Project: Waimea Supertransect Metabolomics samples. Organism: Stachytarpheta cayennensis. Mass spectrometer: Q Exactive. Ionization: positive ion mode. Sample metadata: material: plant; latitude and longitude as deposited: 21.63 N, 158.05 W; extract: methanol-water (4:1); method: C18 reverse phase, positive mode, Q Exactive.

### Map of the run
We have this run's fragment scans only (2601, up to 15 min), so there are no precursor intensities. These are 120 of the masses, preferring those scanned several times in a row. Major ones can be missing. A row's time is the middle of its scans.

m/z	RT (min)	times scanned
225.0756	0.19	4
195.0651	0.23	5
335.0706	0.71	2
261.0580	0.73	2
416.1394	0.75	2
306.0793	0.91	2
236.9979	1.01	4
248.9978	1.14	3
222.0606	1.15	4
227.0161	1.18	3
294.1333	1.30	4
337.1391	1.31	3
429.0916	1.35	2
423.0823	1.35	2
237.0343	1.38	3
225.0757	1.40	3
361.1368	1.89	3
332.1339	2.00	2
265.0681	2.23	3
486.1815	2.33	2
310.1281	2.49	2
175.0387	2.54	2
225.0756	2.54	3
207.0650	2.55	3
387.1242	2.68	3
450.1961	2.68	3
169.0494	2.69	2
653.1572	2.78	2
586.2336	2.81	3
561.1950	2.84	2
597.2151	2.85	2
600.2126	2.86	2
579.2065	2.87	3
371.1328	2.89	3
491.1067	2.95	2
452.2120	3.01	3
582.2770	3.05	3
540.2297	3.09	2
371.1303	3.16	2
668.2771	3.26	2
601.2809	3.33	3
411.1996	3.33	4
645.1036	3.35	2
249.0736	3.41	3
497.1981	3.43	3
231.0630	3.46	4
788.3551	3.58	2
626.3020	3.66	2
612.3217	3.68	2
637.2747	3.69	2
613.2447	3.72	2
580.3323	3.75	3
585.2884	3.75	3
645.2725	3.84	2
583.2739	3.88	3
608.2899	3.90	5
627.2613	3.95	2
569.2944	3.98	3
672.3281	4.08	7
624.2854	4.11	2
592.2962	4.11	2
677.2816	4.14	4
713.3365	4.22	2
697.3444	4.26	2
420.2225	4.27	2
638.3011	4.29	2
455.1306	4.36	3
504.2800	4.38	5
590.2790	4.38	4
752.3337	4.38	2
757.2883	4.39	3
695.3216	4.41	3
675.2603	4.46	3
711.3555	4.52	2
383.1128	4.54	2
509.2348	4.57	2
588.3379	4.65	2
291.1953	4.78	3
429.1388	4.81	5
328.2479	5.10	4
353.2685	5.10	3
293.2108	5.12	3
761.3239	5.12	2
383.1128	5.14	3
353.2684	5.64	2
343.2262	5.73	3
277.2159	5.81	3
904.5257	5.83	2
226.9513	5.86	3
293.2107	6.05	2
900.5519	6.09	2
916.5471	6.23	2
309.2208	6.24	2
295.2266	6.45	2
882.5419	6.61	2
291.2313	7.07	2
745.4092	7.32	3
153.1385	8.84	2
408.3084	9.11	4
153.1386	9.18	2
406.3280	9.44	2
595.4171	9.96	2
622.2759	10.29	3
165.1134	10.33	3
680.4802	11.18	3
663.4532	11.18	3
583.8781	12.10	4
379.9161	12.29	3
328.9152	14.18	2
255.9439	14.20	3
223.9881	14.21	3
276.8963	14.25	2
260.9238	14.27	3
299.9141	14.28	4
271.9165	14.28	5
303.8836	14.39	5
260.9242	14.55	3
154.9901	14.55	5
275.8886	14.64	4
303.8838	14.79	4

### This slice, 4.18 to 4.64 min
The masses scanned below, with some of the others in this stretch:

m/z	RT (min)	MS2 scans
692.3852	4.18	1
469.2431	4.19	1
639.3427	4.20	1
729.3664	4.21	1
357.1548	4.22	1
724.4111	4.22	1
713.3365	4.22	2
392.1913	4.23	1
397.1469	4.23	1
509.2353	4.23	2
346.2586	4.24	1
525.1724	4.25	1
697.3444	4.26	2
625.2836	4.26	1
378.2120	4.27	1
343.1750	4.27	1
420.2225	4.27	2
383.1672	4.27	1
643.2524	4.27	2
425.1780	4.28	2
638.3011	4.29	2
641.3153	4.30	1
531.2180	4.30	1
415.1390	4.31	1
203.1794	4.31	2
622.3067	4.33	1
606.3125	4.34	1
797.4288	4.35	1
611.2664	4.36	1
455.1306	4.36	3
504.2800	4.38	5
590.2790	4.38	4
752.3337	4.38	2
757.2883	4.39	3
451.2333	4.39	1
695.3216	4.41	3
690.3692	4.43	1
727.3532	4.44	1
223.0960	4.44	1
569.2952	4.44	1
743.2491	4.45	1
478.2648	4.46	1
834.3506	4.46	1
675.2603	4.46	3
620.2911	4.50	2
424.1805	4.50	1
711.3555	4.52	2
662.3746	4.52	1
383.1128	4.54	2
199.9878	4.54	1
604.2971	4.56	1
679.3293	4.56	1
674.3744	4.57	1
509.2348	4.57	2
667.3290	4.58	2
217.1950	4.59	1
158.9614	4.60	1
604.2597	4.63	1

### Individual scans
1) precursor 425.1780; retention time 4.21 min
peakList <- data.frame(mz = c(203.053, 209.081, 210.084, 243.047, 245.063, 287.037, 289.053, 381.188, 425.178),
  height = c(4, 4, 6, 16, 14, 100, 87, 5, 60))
C19H30NaO9+; most likely C19H30O9 as [M+Na]+. No structure assigned.
Fragment ions: 425.178 C19H30NaO9+ (precursor); 381.188 C18H30NaO7+; 289.053 C9H14NaO9+; 287.037 C9H12NaO9+; 245.063 C8H14NaO7+; 243.047 C8H12NaO7+
Candidates for C19H30O9 [M+Na]+, with the chance of each: 0.49 C=CC(C)(CCC=C(C)C)OC1OC(COC(=O)CC(=O)O)C(O)C(O)C1O; 0.18 CC(C)=CCCC(C)=CCOC1OC(COC(=O)CC(=O)O)C(O)C(O)C1O; 0.33 other

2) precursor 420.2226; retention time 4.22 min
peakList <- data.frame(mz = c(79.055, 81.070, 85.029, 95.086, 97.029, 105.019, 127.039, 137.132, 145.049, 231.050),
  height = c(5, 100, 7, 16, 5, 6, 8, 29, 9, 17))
Comes out with scan 1, and the two masses fit one molecule, C19H30O9, as [M+Na]+ there and [M+NH4]+ here. That would make the ion C19H34NO9+.
Fragment ions: 231.050 C9H11O7+; 145.049 C6H9O4+; 137.132 C10H17+; 127.039 C6H7O3+; 105.019 C3H5O4+; 97.029 C5H5O2+; 95.086 C7H11+; 85.029 C4H5O2+; 81.070 C6H9+; 79.055 C6H7+
Candidates for C19H30O9 [M+NH4]+, with the chance of each: 0.44 C=CC(C)(CCC=C(C)C)OC1OC(COC(=O)CC(=O)O)C(O)C(O)C1O; 0.33 CC(C)=CCCC(C)=CCOC1OC(COC(=O)CC(=O)O)C(O)C(O)C1O; 0.23 other

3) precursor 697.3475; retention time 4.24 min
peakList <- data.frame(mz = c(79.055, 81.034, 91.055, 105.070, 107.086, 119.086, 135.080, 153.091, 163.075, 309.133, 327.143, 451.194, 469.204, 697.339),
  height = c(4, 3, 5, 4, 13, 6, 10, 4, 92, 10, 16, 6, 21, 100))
Fragments with one fitting formula: 135.080 C9H11O+, 119.086 C9H11+, 107.086 C8H11+, 91.055 C7H7+. No confident formula. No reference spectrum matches.

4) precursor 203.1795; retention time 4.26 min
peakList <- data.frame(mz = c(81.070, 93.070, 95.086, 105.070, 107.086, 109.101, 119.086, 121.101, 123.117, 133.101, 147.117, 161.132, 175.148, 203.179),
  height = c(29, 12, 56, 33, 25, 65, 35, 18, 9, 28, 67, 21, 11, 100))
Ion formula C15H23+; adduct and structure open.
Fragment ions: 203.179 C15H23+ (precursor); 175.148 C13H19+; 161.132 C12H17+; 147.117 C11H15+; 133.101 C10H13+; 123.117 C9H15+; 121.101 C9H13+; 119.086 C9H11+; 109.101 C8H13+; 107.086 C8H11+; 105.070 C8H9+; 95.086 C7H11+; 93.070 C7H9+; 81.070 C6H9+

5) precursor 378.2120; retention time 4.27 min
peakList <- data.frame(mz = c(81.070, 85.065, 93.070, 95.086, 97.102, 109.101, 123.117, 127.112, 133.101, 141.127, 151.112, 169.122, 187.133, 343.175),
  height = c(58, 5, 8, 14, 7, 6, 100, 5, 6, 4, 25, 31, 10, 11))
C17H32NO8+; most likely C17H28O8 as [M+NH4]+. No structure assigned.
Fragment ions: 343.175 C17H27O7+; 187.133 C10H19O3+; 169.122 C10H17O2+; 151.112 C10H15O+; 133.101 C10H13+; 127.112 C8H15O+; 123.117 C9H15+; 109.101 C8H13+; 97.102 C7H13+; 95.086 C7H11+; 93.070 C7H9+; 85.065 C5H9O+; 81.070 C6H9+

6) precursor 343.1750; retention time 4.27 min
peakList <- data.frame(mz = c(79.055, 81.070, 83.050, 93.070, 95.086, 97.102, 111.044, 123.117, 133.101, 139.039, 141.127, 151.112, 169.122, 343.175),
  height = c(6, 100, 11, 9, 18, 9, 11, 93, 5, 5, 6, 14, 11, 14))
Comes out with scan 5, and the two masses fit one molecule, C17H28O8, as [M+NH4]+ there and [M+H-H2O]+ here. That would make the ion C17H27O7+.
Fragment ions: 343.175 C17H27O7+ (precursor); 169.122 C10H17O2+; 151.112 C10H15O+; 141.127 C9H17O+; 139.039 C7H7O3+; 133.101 C10H13+; 123.117 C9H15+; 111.044 C6H7O2+; 97.102 C7H13+; 95.086 C7H11+; 93.070 C7H9+; 83.050 C5H7O+; 81.070 C6H9+; 79.055 C6H7+

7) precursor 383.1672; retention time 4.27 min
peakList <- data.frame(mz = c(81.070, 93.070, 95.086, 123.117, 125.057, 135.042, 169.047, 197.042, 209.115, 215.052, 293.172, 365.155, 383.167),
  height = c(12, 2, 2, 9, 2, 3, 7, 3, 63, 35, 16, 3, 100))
Elutes with scan 5, and together they fit one molecule, C17H28O8, as [M+NH4]+ there and [M+Na]+ here. That would make the ion C17H28NaO8+.
Fragment ions: 383.167 C17H28NaO8+ (precursor); 293.172 C15H26NaO4+; 215.052 C7H12NaO6+; 209.115 C10H18NaO3+; 197.042 C7H10NaO5+; 169.047 C6H10NaO4+; 135.042 C6H8NaO2+; 123.117 C9H15+; 81.070 C6H9+

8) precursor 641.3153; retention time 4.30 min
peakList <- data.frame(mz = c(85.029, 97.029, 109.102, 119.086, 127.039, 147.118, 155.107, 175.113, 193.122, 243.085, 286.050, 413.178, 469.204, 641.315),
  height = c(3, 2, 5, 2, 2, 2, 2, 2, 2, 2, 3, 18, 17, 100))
Fragments with one fitting formula: 155.107 C9H15O2+, 127.039 C6H7O3+, 109.102 C8H13+. No confident formula. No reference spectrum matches.

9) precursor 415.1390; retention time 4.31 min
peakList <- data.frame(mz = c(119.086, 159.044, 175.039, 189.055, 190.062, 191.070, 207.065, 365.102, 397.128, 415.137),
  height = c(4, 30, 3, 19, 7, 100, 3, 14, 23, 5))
Ion formula C22H23O8+; adduct and structure open.
Fragment ions: 415.137 C22H23O8+ (precursor); 397.128 C22H21O7+; 365.102 C21H17O6+; 191.070 C11H11O3+; 189.055 C11H9O3+; 159.044 C10H7O2+

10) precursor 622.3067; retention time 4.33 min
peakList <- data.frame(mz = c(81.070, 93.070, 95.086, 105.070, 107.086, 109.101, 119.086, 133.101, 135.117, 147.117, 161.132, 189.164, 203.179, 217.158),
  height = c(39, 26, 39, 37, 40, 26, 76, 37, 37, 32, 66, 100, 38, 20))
Ion formula probably C28H48NO14+.
Fragment ions: 217.158 C15H21O+; 203.179 C15H23+; 189.164 C14H21+; 161.132 C12H17+; 147.117 C11H15+; 135.117 C10H15+; 133.101 C10H13+; 119.086 C9H11+; 109.101 C8H13+; 107.086 C8H11+; 105.070 C8H9+; 95.086 C7H11+; 93.070 C7H9+; 81.070 C6H9+

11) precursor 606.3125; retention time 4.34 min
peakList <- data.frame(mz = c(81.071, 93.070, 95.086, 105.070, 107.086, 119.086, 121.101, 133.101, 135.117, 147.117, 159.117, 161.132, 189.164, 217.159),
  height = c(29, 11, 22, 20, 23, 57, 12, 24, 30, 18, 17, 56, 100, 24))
Ion formula probably C28H48NO13+.
Fragment ions: 217.159 C15H21O+; 189.164 C14H21+; 161.132 C12H17+; 159.117 C12H15+; 147.117 C11H15+; 135.117 C10H15+; 133.101 C10H13+; 121.101 C9H13+; 119.086 C9H11+; 107.086 C8H11+; 105.070 C8H9+; 95.086 C7H11+; 93.070 C7H9+; 81.071 C6H9+

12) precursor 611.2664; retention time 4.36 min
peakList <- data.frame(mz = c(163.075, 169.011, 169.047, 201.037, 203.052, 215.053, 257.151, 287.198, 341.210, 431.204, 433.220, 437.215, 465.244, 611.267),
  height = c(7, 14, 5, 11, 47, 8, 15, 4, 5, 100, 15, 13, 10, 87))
Ion formula probably C28H44NaO13+.
Fragment ions: 611.267 C28H44NaO13+ (precursor); 437.215 C21H34NaO8+; 433.220 C22H34NaO7+; 431.204 C22H32NaO7+; 341.210 C20H30NaO3+; 287.198 C17H28NaO2+; 257.151 C15H22NaO2+; 215.053 C7H12NaO6+; 203.052 C6H12NaO6+; 201.037 C6H10NaO6+; 169.047 C6H10NaO4+; 169.011 C5H6NaO5+; 163.075 C10H11O2+

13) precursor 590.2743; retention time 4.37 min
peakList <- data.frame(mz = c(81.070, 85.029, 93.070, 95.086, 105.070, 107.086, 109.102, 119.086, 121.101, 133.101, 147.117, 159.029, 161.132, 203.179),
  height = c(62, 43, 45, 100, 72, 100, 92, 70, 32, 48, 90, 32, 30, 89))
Candidate ion formulas, none certain: C34H40NO8+, score 0.70. Assuming C34H40NO8+: peaks explained: 203.179 C15H23+, 161.132 C12H17+, 159.029 C6H7O5+, 147.117 C11H15+, 133.101 C10H13+, 121.101 C9H13+, 119.086 C9H11+, 109.102 C8H13+, 107.086 C8H11+, 105.070 C8H9+, 95.086 C7H11+, 93.070 C7H9+, 85.029 C4H5O2+, 81.070 C6H9+. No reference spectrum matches.

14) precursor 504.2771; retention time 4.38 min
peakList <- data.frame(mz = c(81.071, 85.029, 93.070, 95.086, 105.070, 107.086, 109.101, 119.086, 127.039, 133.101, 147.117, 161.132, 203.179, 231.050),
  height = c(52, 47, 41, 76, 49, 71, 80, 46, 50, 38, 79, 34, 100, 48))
Fragments with one fitting formula: 161.132 C12H17+, 147.117 C11H15+, 133.101 C10H13+, 127.039 C6H7O3+, 119.086 C9H11+, 109.101 C8H13+, 107.086 C8H11+, 105.070 C8H9+, 95.086 C7H11+, 93.070 C7H9+, 85.029 C4H5O2+. Candidate ion formulas, none certain: C28H42NO5S+, score 0.42. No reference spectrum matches.

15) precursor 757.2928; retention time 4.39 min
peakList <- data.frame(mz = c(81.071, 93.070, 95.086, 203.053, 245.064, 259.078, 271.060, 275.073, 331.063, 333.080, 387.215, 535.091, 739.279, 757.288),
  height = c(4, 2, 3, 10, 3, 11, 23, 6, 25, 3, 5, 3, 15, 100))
Fragments with one fitting formula: 95.086 C7H11+, 93.070 C7H9+. No confident formula. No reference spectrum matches.

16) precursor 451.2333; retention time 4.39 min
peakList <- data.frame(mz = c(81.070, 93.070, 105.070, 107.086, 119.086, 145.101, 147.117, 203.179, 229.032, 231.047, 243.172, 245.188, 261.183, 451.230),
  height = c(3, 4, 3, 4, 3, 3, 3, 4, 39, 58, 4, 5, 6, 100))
Fragments with one fitting formula: 147.117 C11H15+, 145.101 C11H13+, 107.086 C8H11+, 93.070 C7H9+, 81.070 C6H9+. No confident formula. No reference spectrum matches.

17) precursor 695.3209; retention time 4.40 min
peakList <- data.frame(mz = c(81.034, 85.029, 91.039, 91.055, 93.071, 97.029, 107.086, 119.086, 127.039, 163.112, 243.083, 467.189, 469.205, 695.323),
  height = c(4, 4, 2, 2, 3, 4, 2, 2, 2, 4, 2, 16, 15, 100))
Ion formula probably C33H52NaO14+.
Fragment ions: 695.323 C33H52NaO14+ (precursor); 469.205 C21H34NaO10+; 467.189 C21H32NaO10+; 163.112 C11H15O+; 127.039 C6H7O3+; 119.086 C9H11+; 107.086 C8H11+; 97.029 C5H5O2+; 93.071 C7H9+; 91.055 C7H7+; 91.039 C3H7O3+; 85.029 C4H5O2+; 81.034 C5H5O+

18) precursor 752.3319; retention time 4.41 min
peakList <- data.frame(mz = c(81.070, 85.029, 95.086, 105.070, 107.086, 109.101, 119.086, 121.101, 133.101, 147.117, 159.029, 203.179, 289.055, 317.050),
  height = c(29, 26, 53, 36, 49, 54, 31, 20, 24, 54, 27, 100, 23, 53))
C33H54NO18+; most likely C33H50O18 as [M+NH4]+. No structure assigned.
Fragment ions: 317.050 C12H13O10+; 289.055 C11H13O9+; 203.179 C15H23+; 159.029 C6H7O5+; 147.117 C11H15+; 133.101 C10H13+; 121.101 C9H13+; 119.086 C9H11+; 109.101 C8H13+; 107.086 C8H11+; 105.070 C8H9+; 95.086 C7H11+; 85.029 C4H5O2+; 81.070 C6H9+

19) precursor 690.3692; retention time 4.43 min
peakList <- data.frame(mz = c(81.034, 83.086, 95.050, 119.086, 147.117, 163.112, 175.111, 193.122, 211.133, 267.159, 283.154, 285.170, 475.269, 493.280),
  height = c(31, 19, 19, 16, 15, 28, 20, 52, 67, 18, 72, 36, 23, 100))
A weak lead: MGDG 24:5;O4, C33H52O14, [M+NH4]+.
Fragment ions: 493.280 C27H41O8+; 285.170 C15H25O5+; 283.154 C15H23O5+; 267.159 C15H23O4+; 211.133 C12H19O3+; 193.122 C12H17O2+; 175.111 C12H15O+; 163.112 C11H15O+; 147.117 C11H15+; 119.086 C9H11+; 95.050 C6H7O+; 83.086 C6H11+; 81.034 C5H5O+

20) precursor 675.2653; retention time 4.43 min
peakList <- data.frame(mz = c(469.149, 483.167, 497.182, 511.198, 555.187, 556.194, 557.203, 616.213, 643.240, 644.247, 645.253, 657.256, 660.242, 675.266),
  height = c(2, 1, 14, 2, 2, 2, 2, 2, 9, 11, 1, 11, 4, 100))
Ion formula probably C35H39N4O10+. Class: Tetrapyrroles and derivatives. This scan alone may not settle the call.
Fragment ions: 675.266 C35H39N4O10+ (precursor); 660.242 C34H36N4O10+•; 657.256 C35H37N4O9+; 644.247 C34H36N4O9+•; 643.240 C34H35N4O9+; 557.203 C30H29N4O7+; 556.194 C27H30N3O10+; 555.187 C30H27N4O7+; 469.149 C25H25O9+

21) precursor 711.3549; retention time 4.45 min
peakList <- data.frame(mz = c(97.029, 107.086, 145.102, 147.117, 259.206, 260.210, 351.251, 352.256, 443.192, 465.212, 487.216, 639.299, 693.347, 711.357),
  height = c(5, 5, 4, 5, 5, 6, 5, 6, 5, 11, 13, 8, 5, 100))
Precursor loses H2O to 693.347. Fragments with one fitting formula: 147.117 C11H15+, 145.102 C11H13+. No confident formula. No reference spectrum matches.

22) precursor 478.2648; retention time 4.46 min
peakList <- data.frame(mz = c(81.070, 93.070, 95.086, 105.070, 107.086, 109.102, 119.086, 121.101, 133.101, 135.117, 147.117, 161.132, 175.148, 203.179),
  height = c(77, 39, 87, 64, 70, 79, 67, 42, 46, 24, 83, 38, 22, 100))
Ion formula probably C22H40NO10+.
Fragment ions: 203.179 C15H23+; 175.148 C13H19+; 161.132 C12H17+; 147.117 C11H15+; 135.117 C10H15+; 133.101 C10H13+; 121.101 C9H13+; 119.086 C9H11+; 109.102 C8H13+; 107.086 C8H11+; 105.070 C8H9+; 95.086 C7H11+; 93.070 C7H9+; 81.070 C6H9+

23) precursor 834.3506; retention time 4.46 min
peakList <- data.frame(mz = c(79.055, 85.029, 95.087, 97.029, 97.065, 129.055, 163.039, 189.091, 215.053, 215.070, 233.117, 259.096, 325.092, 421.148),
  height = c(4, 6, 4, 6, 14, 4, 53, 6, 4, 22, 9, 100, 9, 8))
Ion formula probably C41H56NO17+.
Fragment ions: 325.092 C15H17O8+; 259.096 C15H15O4+; 233.117 C14H17O3+; 215.070 C13H11O3+; 189.091 C12H13O2+; 163.039 C9H7O3+; 129.055 C6H9O3+; 97.065 C6H9O+; 97.029 C5H5O2+; 85.029 C4H5O2+

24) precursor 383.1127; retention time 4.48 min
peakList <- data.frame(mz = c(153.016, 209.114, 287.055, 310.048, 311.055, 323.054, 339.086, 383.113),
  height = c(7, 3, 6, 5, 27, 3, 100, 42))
Ion formula probably C21H19O7+.
Fragment ions: 383.113 C21H19O7+ (precursor); 339.086 C19H15O6+; 311.055 C17H11O6+; 287.055 C15H11O6+

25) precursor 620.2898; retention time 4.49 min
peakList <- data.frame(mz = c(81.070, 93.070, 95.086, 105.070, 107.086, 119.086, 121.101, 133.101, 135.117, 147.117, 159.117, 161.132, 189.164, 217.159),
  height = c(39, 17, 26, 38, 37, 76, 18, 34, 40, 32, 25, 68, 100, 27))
C28H46NO14+; most likely C28H42O14 as [M+NH4]+. No structure assigned.
Fragment ions: 217.159 C15H21O+; 189.164 C14H21+; 161.132 C12H17+; 159.117 C12H15+; 147.117 C11H15+; 135.117 C10H15+; 133.101 C10H13+; 121.101 C9H13+; 119.086 C9H11+; 107.086 C8H11+; 105.070 C8H9+; 95.086 C7H11+; 93.070 C7H9+; 81.070 C6H9+

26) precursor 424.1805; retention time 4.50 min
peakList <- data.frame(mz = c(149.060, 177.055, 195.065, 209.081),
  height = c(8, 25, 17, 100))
C17H30NO11+; most likely C17H26O11 as [M+NH4]+. No structure assigned. Class: Prenol lipids.
Fragment ions: 209.081 C11H13O4+; 195.065 C10H11O4+; 177.055 C10H9O3+; 149.060 C9H9O2+
Candidates for C17H26O11 [M+NH4]+, with the chance of each: 0.29 Ipolamiide, COC(=O)C1=COC(OC2OC(CO)C(O)C(O)C2O)C2C(C)(O)CCC12O; 0.06 5,9-epi-penstemoside, COC(=O)C1=COC(OC2OC(CO)C(O)C(O)C2O)C2C(C)CC(O)C12O; 0.06 Shanzhiside methyl ester, COC(=O)C1=COC(OC2OC(CO)C(O)C(O)C2O)C2C1C(O)CC2(C)O; 0.59 other

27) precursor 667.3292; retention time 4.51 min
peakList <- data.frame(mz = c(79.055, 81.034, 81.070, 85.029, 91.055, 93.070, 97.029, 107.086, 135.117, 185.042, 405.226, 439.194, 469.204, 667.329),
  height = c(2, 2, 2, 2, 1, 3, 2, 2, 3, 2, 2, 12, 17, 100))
C32H52NaO13+; most likely C32H52O13 as [M+Na]+. No structure assigned.
Fragment ions: 667.329 C32H52NaO13+ (precursor); 469.204 C21H34NaO10+; 439.194 C20H32NaO9+; 405.226 C21H34NaO6+; 185.042 C6H10NaO5+; 135.117 C10H15+; 107.086 C8H11+; 97.029 C5H5O2+; 93.070 C7H9+; 91.055 C7H7+; 85.029 C4H5O2+; 81.070 C6H9+; 81.034 C5H5O+; 79.055 C6H7+

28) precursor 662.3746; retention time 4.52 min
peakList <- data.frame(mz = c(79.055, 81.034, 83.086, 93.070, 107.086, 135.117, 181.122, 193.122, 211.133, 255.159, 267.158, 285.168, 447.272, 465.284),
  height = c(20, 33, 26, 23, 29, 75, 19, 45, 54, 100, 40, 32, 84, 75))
Elutes with scan 27, and together they fit one molecule, C32H52O13, as [M+Na]+ there and [M+NH4]+ here. That would make the ion C32H56NO13+.
Fragment ions: 465.284 C26H41O7+; 255.159 C14H23O4+; 211.133 C12H19O3+; 193.122 C12H17O2+; 181.122 C11H17O2+; 135.117 C10H15+; 107.086 C8H11+; 93.070 C7H9+; 83.086 C6H11+; 81.034 C5H5O+; 79.055 C6H7+

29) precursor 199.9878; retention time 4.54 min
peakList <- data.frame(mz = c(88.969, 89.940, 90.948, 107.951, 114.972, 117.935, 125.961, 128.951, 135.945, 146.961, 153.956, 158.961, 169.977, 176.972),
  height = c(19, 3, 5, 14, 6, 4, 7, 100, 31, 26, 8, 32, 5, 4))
Reads as inorganic or metal-containing ion.

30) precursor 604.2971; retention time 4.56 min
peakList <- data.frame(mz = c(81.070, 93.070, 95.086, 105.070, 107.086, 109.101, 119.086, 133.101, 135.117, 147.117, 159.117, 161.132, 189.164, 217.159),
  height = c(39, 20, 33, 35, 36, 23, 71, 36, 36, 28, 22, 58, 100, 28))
Ion formula probably C28H46NO13+. This ion alone may not settle the call.
Fragment ions: 217.159 C15H21O+; 189.164 C14H21+; 161.132 C12H17+; 159.117 C12H15+; 147.117 C11H15+; 135.117 C10H15+; 133.101 C10H13+; 119.086 C9H11+; 109.101 C8H13+; 107.086 C8H11+; 105.070 C8H9+; 95.086 C7H11+; 93.070 C7H9+; 81.070 C6H9+

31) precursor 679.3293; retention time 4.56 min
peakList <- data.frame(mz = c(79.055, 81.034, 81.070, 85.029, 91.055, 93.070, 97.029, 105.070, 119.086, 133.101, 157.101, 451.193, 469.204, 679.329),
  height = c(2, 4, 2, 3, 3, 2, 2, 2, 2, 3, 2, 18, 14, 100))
Ion formula probably C33H52NaO13+.
Fragment ions: 679.329 C33H52NaO13+ (precursor); 469.204 C21H34NaO10+; 451.193 C21H32NaO9+; 157.101 C12H13+; 133.101 C10H13+; 119.086 C9H11+; 105.070 C8H9+; 97.029 C5H5O2+; 93.070 C7H9+; 91.055 C7H7+; 85.029 C4H5O2+; 81.070 C6H9+; 81.034 C5H5O+; 79.055 C6H7+

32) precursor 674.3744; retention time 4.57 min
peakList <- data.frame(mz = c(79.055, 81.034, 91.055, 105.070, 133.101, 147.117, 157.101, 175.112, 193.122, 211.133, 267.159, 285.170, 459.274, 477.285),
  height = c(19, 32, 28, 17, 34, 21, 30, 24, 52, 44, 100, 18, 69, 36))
C33H56NO13+; most likely C33H52O13 as [M+NH4]+. No structure assigned.
Fragment ions: 477.285 C27H41O7+; 285.170 C15H25O5+; 267.159 C15H23O4+; 211.133 C12H19O3+; 193.122 C12H17O2+; 175.112 C12H15O+; 157.101 C12H13+; 147.117 C11H15+; 133.101 C10H13+; 105.070 C8H9+; 91.055 C7H7+; 81.034 C5H5O+; 79.055 C6H7+

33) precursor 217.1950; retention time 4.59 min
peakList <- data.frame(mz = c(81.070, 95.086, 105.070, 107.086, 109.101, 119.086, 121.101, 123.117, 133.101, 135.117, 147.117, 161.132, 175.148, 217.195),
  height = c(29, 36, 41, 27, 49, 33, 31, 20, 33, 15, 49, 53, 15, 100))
Ion formula C16H25+; adduct and structure open.
Fragment ions: 217.195 C16H25+ (precursor); 175.148 C13H19+; 161.132 C12H17+; 147.117 C11H15+; 135.117 C10H15+; 133.101 C10H13+; 123.117 C9H15+; 121.101 C9H13+; 119.086 C9H11+; 109.101 C8H13+; 107.086 C8H11+; 105.070 C8H9+; 95.086 C7H11+; 81.070 C6H9+

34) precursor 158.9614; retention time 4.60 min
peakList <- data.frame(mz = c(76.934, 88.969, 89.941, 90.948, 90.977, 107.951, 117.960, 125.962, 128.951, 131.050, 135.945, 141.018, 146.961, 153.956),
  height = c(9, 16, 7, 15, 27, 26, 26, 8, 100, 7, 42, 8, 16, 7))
Reads as salt cluster ion.

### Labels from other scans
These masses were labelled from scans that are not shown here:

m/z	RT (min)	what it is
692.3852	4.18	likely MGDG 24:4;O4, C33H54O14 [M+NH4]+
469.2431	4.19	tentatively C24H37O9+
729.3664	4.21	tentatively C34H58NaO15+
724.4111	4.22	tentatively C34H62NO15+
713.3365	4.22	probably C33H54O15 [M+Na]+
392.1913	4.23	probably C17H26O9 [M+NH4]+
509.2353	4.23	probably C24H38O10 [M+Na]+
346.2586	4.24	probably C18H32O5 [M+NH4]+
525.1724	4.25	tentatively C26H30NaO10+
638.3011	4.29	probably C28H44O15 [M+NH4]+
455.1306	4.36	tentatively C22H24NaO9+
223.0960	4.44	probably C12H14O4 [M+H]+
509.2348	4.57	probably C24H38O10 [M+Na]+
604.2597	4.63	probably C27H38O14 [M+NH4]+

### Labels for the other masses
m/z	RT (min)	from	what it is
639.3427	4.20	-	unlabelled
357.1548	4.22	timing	probably [M+H-H2O]+ of the molecule that gives 392.1913 (C17H26O9)
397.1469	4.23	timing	probably [M+Na]+ of the molecule that gives 392.1913 (C17H26O9)
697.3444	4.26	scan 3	unlabelled
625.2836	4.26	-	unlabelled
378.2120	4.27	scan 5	probably C17H28O8 [M+NH4]+
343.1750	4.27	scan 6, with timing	probably [M+H-H2O]+ of the molecule that gives 378.2120 (C17H28O8)
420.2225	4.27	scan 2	probably C19H30O9 [M+NH4]+
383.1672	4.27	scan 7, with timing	probably [M+Na]+ of the molecule that gives 378.2120 (C17H28O8)
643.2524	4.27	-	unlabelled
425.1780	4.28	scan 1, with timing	probably [M+Na]+ of the molecule that gives 420.2225 (C19H30O9)
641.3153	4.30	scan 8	unlabelled
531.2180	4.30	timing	probably [M+2Na-H]+ of the molecule that gives 509.2353 (C24H38O10)
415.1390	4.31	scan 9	C22H23O8+
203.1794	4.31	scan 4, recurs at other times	C15H23+ (perhaps background, or a peak's tail)
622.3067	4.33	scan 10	tentatively C28H48NO14+
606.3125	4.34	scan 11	tentatively C28H48NO13+
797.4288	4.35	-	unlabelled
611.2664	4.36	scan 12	tentatively C28H44NaO13+
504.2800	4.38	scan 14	unlabelled
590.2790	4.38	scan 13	unlabelled
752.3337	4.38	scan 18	probably C33H50O18 [M+NH4]+
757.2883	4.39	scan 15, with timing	probably [M+Na]+ of the molecule that gives 752.3337 (C33H50O18)
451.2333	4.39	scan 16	unlabelled
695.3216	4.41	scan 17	tentatively C33H52NaO14+
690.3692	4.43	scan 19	tentatively MGDG 24:5;O4, C33H52O14 [M+NH4]+
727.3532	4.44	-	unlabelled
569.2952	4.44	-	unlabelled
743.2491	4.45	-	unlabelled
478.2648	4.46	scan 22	tentatively C22H40NO10+
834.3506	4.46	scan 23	tentatively C41H56NO17+
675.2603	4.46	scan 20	tentatively C35H39N4O10+
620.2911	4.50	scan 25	probably C28H42O14 [M+NH4]+
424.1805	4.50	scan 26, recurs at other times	probably C17H26O11 [M+NH4]+ (perhaps background, or a peak's tail)
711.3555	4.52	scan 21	unlabelled
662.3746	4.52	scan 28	probably C32H52O13 [M+NH4]+
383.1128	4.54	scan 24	tentatively C21H19O7+
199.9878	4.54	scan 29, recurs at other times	probably an inorganic or metal-containing ion (perhaps background, or a peak's tail)
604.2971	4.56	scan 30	tentatively C28H46NO13+
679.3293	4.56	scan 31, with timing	probably [M+Na]+ of the molecule that gives 674.3744 (C33H52O13)
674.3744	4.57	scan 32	probably C33H52O13 [M+NH4]+
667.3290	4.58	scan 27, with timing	probably [M+Na]+ of the molecule that gives 662.3746 (C32H52O13)
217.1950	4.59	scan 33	C16H25+
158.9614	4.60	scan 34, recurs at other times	probably a salt cluster ion (perhaps background, or a peak's tail)

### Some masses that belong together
- At 4.23 min, 3 masses probably come from one molecule, C17H26O9: 392.1913 [M+NH4]+, 397.1469 [M+Na]+ and 357.1548 [M+H-H2O]+.
- At 4.23 min, 2 masses probably come from one molecule, C24H38O10: 509.2353 [M+Na]+ and 531.2180 [M+2Na-H]+.
- At 4.27 min, 3 masses probably come from one molecule, C17H28O8: 378.2120 [M+NH4]+, 383.1672 [M+Na]+ and 343.1750 [M+H-H2O]+.
- At 4.27 min, 2 masses probably come from one molecule, C19H30O9: 420.2225 [M+NH4]+ and 425.1780 [M+Na]+.
- At 4.38 min, 2 masses probably come from one molecule, C33H50O18: 752.3337 [M+NH4]+ and 757.2883 [M+Na]+.
- At 4.52 min, 2 masses probably come from one molecule, C32H52O13: 662.3746 [M+NH4]+ and 667.3290 [M+Na]+.
- At 4.57 min, 2 masses probably come from one molecule, C33H52O13: 674.3744 [M+NH4]+ and 679.3293 [M+Na]+.